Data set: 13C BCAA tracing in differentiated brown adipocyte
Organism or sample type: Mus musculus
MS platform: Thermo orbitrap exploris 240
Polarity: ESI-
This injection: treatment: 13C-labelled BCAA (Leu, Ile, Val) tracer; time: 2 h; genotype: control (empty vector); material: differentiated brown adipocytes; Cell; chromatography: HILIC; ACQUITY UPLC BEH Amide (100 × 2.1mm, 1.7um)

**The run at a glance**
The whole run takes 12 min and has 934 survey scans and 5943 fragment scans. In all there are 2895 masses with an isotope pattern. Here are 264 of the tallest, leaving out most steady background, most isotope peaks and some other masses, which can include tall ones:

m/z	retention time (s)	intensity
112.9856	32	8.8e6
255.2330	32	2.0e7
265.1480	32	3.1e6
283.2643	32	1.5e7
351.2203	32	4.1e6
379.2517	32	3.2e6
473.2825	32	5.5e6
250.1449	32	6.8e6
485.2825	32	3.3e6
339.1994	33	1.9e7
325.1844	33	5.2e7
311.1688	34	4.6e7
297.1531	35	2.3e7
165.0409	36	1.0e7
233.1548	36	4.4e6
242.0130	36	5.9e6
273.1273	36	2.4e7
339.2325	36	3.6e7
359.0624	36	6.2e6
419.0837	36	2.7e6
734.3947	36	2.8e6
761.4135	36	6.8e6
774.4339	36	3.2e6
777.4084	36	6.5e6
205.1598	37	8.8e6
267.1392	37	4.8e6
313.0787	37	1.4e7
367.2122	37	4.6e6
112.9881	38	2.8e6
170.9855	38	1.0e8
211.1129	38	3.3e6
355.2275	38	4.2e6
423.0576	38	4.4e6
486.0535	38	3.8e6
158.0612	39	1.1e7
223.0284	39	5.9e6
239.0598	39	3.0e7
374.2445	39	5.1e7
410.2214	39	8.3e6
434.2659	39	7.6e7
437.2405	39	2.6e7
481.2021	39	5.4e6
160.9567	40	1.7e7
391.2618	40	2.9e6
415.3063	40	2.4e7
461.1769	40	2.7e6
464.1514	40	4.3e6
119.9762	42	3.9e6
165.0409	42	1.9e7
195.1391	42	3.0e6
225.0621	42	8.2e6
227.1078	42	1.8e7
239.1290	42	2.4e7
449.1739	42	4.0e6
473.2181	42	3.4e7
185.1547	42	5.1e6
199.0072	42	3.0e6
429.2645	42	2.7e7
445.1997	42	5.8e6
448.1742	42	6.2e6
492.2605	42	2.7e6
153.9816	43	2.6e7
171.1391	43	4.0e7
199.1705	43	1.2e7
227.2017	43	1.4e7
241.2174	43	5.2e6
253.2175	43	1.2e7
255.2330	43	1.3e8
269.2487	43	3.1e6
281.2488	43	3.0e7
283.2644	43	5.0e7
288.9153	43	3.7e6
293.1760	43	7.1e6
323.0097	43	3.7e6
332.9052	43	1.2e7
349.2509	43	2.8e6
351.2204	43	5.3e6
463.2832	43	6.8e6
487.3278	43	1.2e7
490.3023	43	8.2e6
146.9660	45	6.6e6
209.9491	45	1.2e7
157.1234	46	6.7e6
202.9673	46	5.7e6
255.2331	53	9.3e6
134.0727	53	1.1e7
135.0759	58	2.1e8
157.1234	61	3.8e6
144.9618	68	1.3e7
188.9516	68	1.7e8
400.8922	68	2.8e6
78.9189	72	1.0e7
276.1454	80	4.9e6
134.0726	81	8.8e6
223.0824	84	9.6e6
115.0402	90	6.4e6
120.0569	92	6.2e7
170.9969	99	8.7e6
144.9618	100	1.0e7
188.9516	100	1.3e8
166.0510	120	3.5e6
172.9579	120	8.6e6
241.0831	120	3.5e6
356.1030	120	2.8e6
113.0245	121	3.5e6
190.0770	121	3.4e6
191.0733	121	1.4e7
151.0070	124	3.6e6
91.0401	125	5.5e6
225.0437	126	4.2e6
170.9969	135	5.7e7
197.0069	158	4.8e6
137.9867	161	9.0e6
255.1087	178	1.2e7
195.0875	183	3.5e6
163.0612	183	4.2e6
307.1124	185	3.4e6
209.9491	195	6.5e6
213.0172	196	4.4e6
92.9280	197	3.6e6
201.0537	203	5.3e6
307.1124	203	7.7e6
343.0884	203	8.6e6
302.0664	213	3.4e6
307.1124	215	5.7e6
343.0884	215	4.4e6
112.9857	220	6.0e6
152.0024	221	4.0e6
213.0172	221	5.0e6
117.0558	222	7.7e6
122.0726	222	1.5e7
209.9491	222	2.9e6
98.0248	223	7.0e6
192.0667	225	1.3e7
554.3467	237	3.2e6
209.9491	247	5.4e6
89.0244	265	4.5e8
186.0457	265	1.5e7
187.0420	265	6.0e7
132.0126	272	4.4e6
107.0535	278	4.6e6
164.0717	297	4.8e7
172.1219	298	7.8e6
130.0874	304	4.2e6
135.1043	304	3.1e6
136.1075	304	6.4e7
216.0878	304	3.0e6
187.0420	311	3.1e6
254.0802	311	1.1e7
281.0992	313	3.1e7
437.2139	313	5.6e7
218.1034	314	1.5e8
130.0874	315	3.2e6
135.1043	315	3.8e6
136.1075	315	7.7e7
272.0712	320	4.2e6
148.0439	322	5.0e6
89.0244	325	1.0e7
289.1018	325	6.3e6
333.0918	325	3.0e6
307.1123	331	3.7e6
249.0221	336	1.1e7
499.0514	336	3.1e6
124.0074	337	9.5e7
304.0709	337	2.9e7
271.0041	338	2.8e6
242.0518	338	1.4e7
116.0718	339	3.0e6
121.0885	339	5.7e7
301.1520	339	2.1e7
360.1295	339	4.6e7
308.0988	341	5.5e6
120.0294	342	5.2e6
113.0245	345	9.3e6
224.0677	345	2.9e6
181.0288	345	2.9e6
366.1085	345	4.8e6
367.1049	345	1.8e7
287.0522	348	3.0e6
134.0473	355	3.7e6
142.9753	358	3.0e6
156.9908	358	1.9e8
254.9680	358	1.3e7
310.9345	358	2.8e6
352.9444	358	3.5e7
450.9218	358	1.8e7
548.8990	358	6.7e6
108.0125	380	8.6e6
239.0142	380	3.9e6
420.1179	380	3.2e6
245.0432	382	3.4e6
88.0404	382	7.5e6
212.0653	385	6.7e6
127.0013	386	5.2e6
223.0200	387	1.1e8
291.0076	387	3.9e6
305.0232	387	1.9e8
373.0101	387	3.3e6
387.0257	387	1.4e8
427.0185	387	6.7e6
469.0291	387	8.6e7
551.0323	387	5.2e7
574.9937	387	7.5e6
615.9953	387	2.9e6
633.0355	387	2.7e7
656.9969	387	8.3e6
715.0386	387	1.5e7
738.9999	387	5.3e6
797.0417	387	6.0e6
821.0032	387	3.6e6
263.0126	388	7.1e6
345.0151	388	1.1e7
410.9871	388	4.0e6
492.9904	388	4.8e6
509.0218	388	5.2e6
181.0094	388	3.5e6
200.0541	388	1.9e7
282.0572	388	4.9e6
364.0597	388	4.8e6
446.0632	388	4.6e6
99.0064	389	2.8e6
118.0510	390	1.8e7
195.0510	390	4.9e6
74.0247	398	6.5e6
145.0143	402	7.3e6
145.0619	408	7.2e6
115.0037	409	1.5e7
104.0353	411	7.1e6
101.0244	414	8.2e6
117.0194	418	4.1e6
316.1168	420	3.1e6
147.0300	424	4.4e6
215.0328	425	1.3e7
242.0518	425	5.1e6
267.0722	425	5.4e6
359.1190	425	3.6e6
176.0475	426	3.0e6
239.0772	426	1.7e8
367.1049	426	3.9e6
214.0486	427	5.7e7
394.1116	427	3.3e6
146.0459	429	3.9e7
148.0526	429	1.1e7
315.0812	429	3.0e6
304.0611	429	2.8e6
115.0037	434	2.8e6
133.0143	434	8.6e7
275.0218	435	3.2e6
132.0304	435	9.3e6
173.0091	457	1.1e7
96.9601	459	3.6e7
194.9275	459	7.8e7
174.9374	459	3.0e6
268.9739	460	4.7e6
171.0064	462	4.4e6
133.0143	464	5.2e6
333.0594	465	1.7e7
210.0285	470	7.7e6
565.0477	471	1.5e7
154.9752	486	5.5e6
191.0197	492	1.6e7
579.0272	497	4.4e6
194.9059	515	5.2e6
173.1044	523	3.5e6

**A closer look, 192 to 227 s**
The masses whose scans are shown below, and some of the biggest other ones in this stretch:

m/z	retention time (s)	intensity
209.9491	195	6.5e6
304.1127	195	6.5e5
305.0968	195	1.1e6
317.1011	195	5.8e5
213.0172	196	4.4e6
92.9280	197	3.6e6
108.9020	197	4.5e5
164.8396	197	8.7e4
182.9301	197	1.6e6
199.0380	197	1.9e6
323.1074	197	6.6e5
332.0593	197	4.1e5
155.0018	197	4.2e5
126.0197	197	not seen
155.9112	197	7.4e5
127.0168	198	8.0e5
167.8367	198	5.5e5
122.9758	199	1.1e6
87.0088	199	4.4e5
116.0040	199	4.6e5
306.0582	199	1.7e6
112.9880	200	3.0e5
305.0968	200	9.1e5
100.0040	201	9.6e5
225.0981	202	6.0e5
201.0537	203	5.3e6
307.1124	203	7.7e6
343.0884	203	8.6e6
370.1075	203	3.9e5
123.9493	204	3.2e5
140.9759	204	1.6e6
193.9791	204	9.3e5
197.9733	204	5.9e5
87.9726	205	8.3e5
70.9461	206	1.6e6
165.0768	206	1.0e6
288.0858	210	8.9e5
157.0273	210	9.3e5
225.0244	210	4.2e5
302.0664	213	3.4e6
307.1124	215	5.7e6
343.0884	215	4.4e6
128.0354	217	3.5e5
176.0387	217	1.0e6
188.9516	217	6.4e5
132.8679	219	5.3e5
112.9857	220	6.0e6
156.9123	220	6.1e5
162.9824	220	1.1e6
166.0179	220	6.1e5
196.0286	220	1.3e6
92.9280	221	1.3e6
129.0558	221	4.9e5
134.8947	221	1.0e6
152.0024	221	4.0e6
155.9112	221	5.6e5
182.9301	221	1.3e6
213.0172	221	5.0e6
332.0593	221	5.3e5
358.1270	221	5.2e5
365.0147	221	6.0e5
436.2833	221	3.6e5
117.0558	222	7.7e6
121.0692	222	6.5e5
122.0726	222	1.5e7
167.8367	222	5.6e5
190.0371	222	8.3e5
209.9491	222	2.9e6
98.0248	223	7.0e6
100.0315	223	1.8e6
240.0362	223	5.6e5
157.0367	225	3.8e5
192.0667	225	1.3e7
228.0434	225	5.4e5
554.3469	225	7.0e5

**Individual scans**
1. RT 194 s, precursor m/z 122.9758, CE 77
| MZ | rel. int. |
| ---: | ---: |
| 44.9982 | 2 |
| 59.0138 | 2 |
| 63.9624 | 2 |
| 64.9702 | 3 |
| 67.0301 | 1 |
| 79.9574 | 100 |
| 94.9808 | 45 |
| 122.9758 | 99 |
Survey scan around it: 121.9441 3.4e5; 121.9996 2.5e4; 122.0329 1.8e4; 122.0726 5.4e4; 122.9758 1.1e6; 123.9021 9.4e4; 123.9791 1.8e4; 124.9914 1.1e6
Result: Likely formula C2H4O4S ([M-H]-, ion C2H3O4S-). Estimated probability 1.00. Class: Organic sulfonic acids and derivatives.
Structure candidates for C2H4O4S [M-H]-, most likely first: Sulfoacetaldehyde, O=CCS(=O)(=O)O: 0.48; oxirane-2-sulfonic acid, O=S(=O)(O)C1CO1: 0.04; something else: 0.48
Peak formulas, by exact mass: 94.9808 CH3O3S- loss of CO; 122.9758 C2H3O4S- precursor

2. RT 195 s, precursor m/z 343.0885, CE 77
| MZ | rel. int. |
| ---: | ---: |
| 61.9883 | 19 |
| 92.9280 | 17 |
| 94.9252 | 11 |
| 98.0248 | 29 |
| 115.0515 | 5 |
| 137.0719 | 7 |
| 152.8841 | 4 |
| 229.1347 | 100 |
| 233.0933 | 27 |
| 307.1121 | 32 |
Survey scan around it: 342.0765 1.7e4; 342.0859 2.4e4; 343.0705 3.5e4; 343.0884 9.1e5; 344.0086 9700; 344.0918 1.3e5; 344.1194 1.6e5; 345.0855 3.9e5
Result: Ion formula probably C15H20ClN2O3S-. Another ion of the same compound would help confirm this. Estimated probability 0.88.
Peak formulas, by exact mass: 98.0248 C4H4NO2-; 115.0515 C4H7N2O2-; 137.0719 C7H9N2O-; 229.1347 C14H17N2O-; 233.0933 C12H13N2O3-; 307.1121 C15H19N2O3S- loss of HCl

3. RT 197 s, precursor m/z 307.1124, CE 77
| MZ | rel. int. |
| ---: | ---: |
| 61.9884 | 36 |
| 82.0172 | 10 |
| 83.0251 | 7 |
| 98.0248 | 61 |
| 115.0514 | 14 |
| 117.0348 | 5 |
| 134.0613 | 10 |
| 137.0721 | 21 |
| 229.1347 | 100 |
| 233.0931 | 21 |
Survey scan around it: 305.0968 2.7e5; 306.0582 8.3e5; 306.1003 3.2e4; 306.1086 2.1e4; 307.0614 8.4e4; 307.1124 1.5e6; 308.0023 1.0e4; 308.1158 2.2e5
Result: Appears at about the same time as scan 2, and together they fit one molecule, C15H20N2O3S, as [M+Cl]- there and [M-H]- here. That would make the ion C15H19N2O3S-.
Peak formulas, by exact mass: 82.0172 C3H2N2O-•; 83.0251 C3H3N2O-; 98.0248 C4H4NO2-; 115.0514 C4H7N2O2-; 117.0348 C8H5O-; 134.0613 C8H8NO-; 137.0721 C7H9N2O-; 229.1347 C14H17N2O- loss of CH2O2S; 233.0931 C12H13N2O3- loss of C3H6S

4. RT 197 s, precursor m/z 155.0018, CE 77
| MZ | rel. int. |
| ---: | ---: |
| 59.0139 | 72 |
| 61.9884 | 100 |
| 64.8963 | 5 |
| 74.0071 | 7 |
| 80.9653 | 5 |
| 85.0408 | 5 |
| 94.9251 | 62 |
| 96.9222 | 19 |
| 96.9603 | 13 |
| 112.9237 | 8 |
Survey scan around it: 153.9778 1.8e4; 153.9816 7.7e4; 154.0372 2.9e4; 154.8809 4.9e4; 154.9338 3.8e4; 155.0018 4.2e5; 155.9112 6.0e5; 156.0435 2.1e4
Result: By mass alone: 59.0139 C2H3O2-.

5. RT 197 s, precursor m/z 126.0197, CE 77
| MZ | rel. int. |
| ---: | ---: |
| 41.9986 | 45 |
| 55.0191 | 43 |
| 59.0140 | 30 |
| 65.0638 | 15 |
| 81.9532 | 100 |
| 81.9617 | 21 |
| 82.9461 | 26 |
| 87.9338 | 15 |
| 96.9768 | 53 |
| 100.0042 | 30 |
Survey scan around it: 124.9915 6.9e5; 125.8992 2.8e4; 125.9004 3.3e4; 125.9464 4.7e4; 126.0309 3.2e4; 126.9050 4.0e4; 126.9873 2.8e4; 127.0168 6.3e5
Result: Likely formula C5H5NO3 ([M-H]-, ion C5H4NO3-). Much of the strong signal is not assigned to this ion.

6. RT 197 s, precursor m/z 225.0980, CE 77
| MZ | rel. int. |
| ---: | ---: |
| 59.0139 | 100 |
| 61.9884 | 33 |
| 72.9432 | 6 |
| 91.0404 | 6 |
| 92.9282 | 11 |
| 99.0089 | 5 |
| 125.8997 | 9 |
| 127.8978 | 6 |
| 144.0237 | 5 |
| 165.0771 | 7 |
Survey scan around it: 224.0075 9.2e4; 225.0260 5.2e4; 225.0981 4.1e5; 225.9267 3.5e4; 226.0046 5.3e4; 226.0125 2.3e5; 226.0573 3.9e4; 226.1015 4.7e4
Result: The ion is C8H17O7-. Estimated probability 1.00.
Peak formulas, by exact mass: 59.0139 C2H3O2-; 91.0404 C3H7O3-; 99.0089 C4H3O3-; 165.0771 C6H13O5- loss of C2H4O2

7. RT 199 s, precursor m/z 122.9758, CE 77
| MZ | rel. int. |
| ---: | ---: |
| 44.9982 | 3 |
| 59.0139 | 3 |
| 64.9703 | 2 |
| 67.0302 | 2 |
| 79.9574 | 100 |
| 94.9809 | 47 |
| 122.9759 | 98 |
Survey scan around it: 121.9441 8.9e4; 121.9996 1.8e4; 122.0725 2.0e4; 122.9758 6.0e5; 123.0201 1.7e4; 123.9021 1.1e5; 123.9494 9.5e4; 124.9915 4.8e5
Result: Likely formula C2H4O4S ([M-H]-, ion C2H3O4S-). Estimated probability 1.00. Class: Organic sulfonic acids and derivatives.
Structure candidates for C2H4O4S [M-H]-, most likely first: Sulfoacetaldehyde, O=CCS(=O)(=O)O: 0.48; oxirane-2-sulfonic acid, O=S(=O)(O)C1CO1: 0.04; something else: 0.48
Peak formulas, by exact mass: 94.9809 CH3O3S- loss of CO; 122.9759 C2H3O4S- precursor

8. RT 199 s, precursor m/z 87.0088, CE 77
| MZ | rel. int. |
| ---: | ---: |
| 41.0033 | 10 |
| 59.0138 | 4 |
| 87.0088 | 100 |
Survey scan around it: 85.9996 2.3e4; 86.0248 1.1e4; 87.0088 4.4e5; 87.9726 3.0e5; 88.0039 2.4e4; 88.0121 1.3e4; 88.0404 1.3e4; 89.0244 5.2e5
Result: The ion is C3H3O3-. Estimated probability 1.00.
Peak formulas, by exact mass: 41.0033 C2HO- loss of CH2O2; 59.0138 C2H3O2- loss of CO; 87.0088 C3H3O3- precursor

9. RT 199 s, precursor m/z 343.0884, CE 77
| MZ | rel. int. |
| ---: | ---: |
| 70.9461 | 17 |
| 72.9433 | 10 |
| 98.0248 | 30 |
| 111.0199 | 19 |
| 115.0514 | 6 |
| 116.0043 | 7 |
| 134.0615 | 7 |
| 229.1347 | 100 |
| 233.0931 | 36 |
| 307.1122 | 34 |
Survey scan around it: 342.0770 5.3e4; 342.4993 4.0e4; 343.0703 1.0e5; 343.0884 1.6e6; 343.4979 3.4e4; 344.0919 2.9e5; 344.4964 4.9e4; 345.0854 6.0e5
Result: [M+Cl]- of C15H20N2O3S, probably benzylpenilloic acid, CC1(C)SC(CNC(=O)Cc2ccccc2)NC1C(=O)O. Another ion of the same compound would help confirm this. Estimated probability 0.70.
Peak formulas, by exact mass: 98.0248 C4H4NO2-; 111.0199 C4H3N2O2-; 115.0514 C4H7N2O2-; 134.0615 C8H8NO-; 229.1347 C14H17N2O-; 233.0931 C12H13N2O3-; 307.1122 C15H19N2O3S- loss of HCl

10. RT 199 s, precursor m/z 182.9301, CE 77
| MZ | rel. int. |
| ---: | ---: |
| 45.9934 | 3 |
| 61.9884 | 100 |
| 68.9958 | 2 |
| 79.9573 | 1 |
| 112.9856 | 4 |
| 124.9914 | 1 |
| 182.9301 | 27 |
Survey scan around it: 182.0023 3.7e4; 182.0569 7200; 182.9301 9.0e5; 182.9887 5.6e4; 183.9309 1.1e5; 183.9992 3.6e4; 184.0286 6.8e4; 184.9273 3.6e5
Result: Reads as inorganic or metal-containing ion. Estimated probability 0.80.

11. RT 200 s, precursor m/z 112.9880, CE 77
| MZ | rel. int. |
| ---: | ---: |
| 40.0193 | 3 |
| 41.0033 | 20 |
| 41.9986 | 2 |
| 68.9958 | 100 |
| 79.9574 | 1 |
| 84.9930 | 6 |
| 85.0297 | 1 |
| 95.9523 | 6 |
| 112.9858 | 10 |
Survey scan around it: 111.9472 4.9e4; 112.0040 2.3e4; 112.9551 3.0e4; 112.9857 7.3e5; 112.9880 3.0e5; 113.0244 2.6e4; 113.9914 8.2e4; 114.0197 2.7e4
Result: Likely formula C4H2O4 ([M-H]-, ion C4HO4-).

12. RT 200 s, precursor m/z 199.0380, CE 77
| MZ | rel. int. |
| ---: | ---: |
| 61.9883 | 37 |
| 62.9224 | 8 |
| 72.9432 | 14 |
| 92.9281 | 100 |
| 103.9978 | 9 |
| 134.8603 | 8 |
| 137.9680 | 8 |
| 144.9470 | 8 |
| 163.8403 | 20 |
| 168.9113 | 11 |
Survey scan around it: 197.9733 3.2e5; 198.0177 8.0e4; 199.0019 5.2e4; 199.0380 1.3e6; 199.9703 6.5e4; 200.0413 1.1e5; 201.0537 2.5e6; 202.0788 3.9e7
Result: Reads as inorganic or metal-containing ion. Estimated probability 0.80.

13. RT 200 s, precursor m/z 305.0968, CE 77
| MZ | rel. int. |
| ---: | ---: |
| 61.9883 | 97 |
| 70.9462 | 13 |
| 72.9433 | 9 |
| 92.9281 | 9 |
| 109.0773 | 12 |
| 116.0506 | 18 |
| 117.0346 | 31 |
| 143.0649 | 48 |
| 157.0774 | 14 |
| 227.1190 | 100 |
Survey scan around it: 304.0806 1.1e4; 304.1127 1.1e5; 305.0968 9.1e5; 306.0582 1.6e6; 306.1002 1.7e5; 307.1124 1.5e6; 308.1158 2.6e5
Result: The ion is C15H17N2O3S-. Estimated probability 0.93.
Peak formulas, by exact mass: 109.0773 C6H9N2-; 116.0506 C8H6N-; 117.0346 C8H5O-; 143.0649 C6H11N2S-; 157.0774 C10H9N2-; 227.1190 C14H15N2O- loss of CH2O2S

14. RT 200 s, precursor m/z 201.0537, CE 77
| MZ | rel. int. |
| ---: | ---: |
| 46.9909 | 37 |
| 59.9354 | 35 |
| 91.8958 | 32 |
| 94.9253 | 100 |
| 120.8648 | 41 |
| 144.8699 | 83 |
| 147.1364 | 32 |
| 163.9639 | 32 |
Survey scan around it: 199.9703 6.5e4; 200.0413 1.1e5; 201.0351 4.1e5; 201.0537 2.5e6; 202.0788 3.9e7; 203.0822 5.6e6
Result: Ion formula probably C6H14ClO5-. Another ion of the same compound would help confirm this. Much of the strong signal is not assigned to this ion.

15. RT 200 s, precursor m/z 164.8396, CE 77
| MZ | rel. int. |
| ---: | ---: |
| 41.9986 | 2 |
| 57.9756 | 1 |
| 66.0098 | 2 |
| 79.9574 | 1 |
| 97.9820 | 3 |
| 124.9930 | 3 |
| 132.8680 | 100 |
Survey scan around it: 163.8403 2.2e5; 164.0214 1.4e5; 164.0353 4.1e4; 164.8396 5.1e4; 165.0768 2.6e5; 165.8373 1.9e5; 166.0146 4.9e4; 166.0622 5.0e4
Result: Reads as inorganic or metal-containing ion. Estimated probability 0.80. The spectrum may be mixed.

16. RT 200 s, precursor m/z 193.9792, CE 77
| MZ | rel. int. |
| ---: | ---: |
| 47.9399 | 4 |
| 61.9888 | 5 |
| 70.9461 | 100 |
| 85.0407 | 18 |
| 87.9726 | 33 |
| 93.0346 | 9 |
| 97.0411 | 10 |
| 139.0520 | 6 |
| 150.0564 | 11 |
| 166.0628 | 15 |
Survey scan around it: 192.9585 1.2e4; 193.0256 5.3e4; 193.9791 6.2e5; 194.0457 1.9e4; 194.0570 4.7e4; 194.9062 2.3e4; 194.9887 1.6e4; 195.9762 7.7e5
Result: No annotation.

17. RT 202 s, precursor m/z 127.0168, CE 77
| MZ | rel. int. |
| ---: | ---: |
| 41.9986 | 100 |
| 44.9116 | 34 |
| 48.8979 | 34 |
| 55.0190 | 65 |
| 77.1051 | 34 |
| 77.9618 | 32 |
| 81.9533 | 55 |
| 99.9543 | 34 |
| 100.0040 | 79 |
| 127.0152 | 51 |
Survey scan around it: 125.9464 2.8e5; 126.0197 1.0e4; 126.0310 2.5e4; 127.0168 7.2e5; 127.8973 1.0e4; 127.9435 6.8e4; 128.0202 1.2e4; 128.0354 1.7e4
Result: Likely formula C4H4N2O3 ([M-H]-, ion C4H3N2O3-). Estimated probability 0.71.
Peak formulas, by exact mass: 41.9986 CNO- loss of C3H3NO2; 55.0190 C3H3O- loss of CN2O2; 100.0040 C3H2NO3- loss of HCN; 127.0152 C4H3N2O3- precursor

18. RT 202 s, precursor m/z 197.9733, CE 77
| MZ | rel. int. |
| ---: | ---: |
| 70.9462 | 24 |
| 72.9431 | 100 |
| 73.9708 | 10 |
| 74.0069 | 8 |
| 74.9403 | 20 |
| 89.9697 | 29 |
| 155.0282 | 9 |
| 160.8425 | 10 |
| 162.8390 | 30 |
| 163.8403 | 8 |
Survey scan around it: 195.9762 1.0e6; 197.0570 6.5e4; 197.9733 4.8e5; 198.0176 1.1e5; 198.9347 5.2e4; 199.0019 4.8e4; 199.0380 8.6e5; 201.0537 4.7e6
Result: Reads as inorganic or metal-containing ion. Estimated probability 0.80.

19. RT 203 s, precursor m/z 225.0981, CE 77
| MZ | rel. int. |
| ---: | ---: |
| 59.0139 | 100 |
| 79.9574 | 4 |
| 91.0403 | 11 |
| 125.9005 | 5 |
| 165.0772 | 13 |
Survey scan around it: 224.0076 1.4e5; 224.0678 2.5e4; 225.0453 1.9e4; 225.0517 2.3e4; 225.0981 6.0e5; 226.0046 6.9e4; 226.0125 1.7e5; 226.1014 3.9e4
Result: The ion is C8H17O7-. Estimated probability 1.00.
Peak formulas, by exact mass: 59.0139 C2H3O2-; 91.0403 C3H7O3-; 165.0772 C6H13O5- loss of C2H4O2

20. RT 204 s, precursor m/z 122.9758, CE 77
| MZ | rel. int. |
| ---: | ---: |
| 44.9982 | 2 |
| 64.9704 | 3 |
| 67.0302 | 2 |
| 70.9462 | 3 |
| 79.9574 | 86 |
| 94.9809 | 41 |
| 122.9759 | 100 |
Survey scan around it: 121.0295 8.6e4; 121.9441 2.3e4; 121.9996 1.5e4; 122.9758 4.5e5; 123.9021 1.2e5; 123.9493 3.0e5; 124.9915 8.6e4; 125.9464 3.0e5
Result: Likely formula C2H4O4S ([M-H]-, ion C2H3O4S-). Estimated probability 1.00. Class: Organic sulfonic acids and derivatives.
Structure candidates for C2H4O4S [M-H]-, most likely first: Sulfoacetaldehyde, O=CCS(=O)(=O)O: 0.48; oxirane-2-sulfonic acid, O=S(=O)(O)C1CO1: 0.04; something else: 0.48
Peak formulas, by exact mass: 94.9809 CH3O3S- loss of CO; 122.9759 C2H3O4S- precursor

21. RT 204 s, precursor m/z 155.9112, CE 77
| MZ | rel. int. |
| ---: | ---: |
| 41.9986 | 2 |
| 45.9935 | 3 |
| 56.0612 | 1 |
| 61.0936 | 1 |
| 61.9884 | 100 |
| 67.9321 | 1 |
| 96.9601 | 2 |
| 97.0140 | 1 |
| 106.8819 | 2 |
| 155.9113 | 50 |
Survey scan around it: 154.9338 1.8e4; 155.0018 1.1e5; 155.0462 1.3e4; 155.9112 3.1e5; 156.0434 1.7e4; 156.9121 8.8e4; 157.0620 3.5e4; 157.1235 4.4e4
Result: Reads as inorganic or metal-containing ion. This scan alone may not settle the call. Estimated probability 0.78.

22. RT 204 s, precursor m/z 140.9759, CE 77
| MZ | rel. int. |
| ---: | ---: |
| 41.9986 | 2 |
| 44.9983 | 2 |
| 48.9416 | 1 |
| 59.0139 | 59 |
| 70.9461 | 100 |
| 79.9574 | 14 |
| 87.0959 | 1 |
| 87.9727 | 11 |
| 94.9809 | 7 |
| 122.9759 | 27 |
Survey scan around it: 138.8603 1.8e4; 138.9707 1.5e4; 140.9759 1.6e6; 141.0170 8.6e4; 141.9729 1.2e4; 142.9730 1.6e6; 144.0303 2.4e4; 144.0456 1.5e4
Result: Reads as inorganic or metal-containing ion. Estimated probability 0.80.

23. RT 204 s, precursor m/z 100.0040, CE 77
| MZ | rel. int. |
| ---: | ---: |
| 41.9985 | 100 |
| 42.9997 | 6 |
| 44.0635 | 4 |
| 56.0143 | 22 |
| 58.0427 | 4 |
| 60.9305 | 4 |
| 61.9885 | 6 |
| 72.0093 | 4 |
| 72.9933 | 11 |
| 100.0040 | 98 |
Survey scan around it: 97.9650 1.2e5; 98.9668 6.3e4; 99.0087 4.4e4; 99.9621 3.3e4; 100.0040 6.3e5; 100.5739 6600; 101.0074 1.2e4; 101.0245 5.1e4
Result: Elutes with scan 17, which has this ion among its fragments, so it may be a piece broken off in the ion source. Going by this scan only: The ion is C3H2NO3-. Estimated probability 1.00.
Peak formulas, by exact mass: 41.9985 CNO- loss of C2H2O2; 56.0143 C2H2NO- loss of CO2; 72.9933 C2HO3- loss of HCN; 100.0040 C3H2NO3- precursor

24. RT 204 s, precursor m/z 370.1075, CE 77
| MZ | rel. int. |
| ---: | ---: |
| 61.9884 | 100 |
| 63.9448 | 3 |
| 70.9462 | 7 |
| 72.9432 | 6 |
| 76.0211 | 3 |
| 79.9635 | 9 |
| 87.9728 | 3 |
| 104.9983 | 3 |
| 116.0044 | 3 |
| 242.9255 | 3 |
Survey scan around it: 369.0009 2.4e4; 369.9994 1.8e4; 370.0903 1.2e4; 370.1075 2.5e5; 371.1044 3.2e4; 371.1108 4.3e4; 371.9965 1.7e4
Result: Elutes with scan 9, and the two masses fit one molecule, C15H20N2O3S, as [M+Cl]- there and [M+NO3]- here. The ion is then C15H20N3O6S-.

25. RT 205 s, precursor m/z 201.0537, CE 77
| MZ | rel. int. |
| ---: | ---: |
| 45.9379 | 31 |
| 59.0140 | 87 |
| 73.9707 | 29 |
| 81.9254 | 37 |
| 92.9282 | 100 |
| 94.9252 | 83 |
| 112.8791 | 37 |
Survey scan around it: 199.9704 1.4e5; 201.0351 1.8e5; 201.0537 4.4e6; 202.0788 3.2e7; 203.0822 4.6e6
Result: Ion formula probably C6H14ClO5-. Another ion of the same compound would help confirm this. Much of the strong signal is not assigned to this ion.

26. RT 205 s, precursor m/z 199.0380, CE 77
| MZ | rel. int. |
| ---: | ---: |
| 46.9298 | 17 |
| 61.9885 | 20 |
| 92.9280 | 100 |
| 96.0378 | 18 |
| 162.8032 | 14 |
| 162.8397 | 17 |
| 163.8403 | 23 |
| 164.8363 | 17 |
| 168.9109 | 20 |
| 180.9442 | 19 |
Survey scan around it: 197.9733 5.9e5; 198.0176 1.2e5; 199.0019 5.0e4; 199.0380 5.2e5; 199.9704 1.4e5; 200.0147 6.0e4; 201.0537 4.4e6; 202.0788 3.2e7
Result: Reads as inorganic or metal-containing ion. Estimated probability 0.80.

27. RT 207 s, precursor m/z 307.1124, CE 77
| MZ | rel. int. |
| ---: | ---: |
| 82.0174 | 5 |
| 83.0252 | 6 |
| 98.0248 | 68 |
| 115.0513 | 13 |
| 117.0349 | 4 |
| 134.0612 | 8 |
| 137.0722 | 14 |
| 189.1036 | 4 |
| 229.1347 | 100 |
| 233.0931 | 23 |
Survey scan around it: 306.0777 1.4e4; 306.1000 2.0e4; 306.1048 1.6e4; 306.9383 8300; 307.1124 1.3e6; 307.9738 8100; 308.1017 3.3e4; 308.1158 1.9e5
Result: Appears at about the same time as scan 9, and together they fit one molecule, C15H20N2O3S, as [M+Cl]- there and [M-H]- here. So this ion is probably C15H19N2O3S-.
Peak formulas, by exact mass: 83.0252 C3H3N2O-; 98.0248 C4H4NO2-; 115.0513 C4H7N2O2-; 117.0349 C8H5O-; 134.0612 C8H8NO-; 137.0722 C7H9N2O-; 189.1036 C11H13N2O-; 229.1347 C14H17N2O- loss of CH2O2S; 233.0931 C12H13N2O3- loss of C3H6S

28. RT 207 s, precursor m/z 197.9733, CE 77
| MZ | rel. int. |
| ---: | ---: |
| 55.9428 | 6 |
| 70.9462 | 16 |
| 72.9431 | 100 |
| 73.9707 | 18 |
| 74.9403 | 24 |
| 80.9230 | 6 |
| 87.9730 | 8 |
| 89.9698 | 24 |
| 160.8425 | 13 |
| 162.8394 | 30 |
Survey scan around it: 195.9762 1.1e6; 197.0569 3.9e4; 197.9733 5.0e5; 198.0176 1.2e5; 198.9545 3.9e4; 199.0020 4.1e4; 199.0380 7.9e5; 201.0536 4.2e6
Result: Reads as inorganic or metal-containing ion. Estimated probability 0.80.

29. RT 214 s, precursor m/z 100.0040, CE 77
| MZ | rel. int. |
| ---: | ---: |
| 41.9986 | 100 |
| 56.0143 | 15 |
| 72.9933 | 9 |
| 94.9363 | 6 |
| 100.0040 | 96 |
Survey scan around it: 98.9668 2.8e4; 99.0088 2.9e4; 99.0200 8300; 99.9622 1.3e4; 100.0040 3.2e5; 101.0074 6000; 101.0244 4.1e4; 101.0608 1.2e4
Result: This mass peaks at the same time as that of scan 17, which has this ion among its fragments, so it may be a piece broken off in the ion source. From this scan alone: Likely formula C3H3NO3 ([M-H]-, ion C3H2NO3-). Estimated probability 0.99.
Structure candidates for C3H3NO3 [M-H]-, most likely first: 4-hydroxy-2H-1,2-oxazol-5-one, O=c1o[nH]cc1O: 0.11; 2,4-Oxazolidinedione, O=C1COC(=O)N1: 0.07; 1,3-oxazolidine-2,5-dione, O=C1CNC(=O)O1: 0.05; O=c1cc(O)[nH]o1 (in silico): 0.04; something else: 0.73
Peak formulas, by exact mass: 41.9986 CNO- loss of C2H2O2; 56.0143 C2H2NO- loss of CO2; 72.9933 C2HO3- loss of HCN; 100.0040 C3H2NO3- precursor

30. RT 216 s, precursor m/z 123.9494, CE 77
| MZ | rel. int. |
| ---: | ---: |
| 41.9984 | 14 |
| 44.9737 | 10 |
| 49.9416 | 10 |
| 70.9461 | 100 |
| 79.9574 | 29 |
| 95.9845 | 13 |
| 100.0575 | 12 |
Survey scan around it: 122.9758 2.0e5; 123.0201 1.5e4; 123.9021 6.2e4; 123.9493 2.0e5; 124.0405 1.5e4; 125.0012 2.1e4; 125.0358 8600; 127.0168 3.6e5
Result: Reads as inorganic or metal-containing ion. Estimated probability 0.80.

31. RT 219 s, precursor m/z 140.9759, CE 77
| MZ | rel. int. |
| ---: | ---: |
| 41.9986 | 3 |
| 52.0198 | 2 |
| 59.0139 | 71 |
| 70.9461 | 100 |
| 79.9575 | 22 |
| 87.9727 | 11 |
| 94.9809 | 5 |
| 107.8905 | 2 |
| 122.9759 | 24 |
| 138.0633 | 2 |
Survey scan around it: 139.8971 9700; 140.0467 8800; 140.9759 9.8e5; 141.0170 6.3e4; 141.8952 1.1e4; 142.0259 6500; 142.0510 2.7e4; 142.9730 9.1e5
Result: Reads as inorganic or metal-containing ion. Estimated probability 0.80.

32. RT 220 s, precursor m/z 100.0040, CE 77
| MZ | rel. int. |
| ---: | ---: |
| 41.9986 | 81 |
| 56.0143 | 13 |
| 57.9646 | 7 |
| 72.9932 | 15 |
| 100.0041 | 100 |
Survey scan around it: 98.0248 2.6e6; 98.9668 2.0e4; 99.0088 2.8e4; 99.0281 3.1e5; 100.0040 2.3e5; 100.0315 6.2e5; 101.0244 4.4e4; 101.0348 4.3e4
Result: This mass peaks at the same time as that of scan 17, whose fragments include this mass, so it may be a piece broken off in the ion source. Without that clue: Likely formula C3H3NO3 ([M-H]-, ion C3H2NO3-). Estimated probability 0.99.
Structure candidates for C3H3NO3 [M-H]-, most likely first: 4-hydroxy-2H-1,2-oxazol-5-one, O=c1o[nH]cc1O: 0.11; 2,4-Oxazolidinedione, O=C1COC(=O)N1: 0.07; 1,3-oxazolidine-2,5-dione, O=C1CNC(=O)O1: 0.05; O=c1cc(O)[nH]o1 (in silico): 0.04; something else: 0.73
Peak formulas, by exact mass: 41.9986 CNO- loss of C2H2O2; 56.0143 C2H2NO- loss of CO2; 72.9932 C2HO3- loss of HCN; 100.0041 C3H2NO3- precursor

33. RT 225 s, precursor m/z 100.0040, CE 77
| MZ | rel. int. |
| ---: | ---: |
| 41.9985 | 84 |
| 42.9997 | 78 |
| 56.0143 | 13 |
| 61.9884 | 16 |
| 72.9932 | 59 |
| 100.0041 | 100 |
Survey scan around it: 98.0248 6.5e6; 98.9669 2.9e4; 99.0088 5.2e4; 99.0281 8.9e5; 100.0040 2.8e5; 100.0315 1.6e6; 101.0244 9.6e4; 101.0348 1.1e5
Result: This mass peaks at the same time as that of scan 17, which has this ion among its fragments, so it may be a piece formed before the scan. From this scan alone: The ion is C3H2NO3-. Estimated probability 0.99.
Peak formulas, by exact mass: 41.9985 CNO- loss of C2H2O2; 56.0143 C2H2NO- loss of CO2; 72.9932 C2HO3- loss of HCN; 100.0041 C3H2NO3- precursor

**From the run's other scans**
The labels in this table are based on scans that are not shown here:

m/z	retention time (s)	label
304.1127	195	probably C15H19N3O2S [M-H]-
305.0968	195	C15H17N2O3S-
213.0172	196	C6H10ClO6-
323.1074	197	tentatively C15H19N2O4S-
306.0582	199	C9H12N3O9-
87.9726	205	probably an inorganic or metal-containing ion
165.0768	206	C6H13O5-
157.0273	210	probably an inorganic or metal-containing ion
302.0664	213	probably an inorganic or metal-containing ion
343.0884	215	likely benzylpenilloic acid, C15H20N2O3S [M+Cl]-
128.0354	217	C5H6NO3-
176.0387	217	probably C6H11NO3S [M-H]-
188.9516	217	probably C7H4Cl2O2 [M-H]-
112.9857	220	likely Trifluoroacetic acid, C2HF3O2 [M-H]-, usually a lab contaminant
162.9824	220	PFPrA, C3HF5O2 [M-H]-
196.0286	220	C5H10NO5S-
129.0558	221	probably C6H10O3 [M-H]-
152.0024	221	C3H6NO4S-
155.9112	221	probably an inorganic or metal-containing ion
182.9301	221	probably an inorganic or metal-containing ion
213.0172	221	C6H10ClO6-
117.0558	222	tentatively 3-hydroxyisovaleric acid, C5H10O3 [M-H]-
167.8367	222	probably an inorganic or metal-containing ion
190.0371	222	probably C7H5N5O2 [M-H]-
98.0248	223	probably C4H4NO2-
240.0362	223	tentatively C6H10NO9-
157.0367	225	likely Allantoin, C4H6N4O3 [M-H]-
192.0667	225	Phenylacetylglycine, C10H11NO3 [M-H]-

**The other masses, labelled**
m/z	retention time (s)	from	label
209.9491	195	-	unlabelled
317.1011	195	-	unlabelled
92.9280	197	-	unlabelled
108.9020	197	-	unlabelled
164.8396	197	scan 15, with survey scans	probably an isotope peak of 162.8425
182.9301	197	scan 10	probably an inorganic or metal-containing ion
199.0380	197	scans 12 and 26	probably an inorganic or metal-containing ion
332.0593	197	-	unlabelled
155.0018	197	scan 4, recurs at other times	unlabelled (perhaps background, or a peak's tail)
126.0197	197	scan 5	probably C5H5NO3 [M-H]- (the spectrum may be mixed) (not in the survey scan, so doubtful)
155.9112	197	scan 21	probably an inorganic or metal-containing ion
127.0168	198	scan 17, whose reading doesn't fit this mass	unlabelled
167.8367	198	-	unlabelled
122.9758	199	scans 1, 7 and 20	probably C2H4O4S [M-H]-
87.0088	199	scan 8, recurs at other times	C3H3O3- (perhaps background, or a peak's tail)
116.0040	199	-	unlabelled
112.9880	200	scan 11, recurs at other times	probably C4H2O4 [M-H]- (perhaps background, or a peak's tail)
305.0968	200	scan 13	C15H17N2O3S-
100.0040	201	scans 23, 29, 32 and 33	probably C3H3NO3 [M-H]-
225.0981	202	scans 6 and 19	C8H17O7-
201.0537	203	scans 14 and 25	tentatively C6H14ClO5- (the spectrum may be mixed)
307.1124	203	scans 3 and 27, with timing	probably [M-H]- of the molecule that gives 343.0884 (likely benzylpenilloic acid)
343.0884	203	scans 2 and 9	likely benzylpenilloic acid, C15H20N2O3S [M+Cl]-
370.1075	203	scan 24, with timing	probably [M+NO3]- of the molecule that gives 343.0884 (likely benzylpenilloic acid)
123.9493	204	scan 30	probably an inorganic or metal-containing ion
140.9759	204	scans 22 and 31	probably an inorganic or metal-containing ion
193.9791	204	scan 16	unlabelled
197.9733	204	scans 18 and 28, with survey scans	probably an isotope peak of 195.9762
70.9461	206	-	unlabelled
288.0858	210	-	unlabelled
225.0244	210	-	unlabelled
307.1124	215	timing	probably [M-H]- of the molecule that gives 343.0884 (likely benzylpenilloic acid)
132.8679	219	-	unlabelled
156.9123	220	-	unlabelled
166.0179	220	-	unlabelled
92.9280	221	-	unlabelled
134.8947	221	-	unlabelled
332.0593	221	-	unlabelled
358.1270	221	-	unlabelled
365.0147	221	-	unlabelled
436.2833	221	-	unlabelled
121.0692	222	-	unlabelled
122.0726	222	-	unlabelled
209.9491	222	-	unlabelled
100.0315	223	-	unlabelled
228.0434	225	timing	probably [M+Cl]- of the molecule that gives 192.0667 (Phenylacetylglycine)
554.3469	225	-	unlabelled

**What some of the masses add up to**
- At 203 s, 3 masses probably come from one molecule, likely benzylpenilloic acid (C15H20N2O3S): 343.0884 [M+Cl]-, 307.1124 [M-H]- and 370.1075 [M+NO3]-.
- At 215 s, 2 masses probably come from one molecule, likely benzylpenilloic acid (C15H20N2O3S): 343.0884 [M+Cl]- and 307.1124 [M-H]-.
- At 225 s, 2 masses probably come from one molecule, Phenylacetylglycine (C10H11NO3): 192.0667 [M-H]- and 228.0434 [M+Cl]-.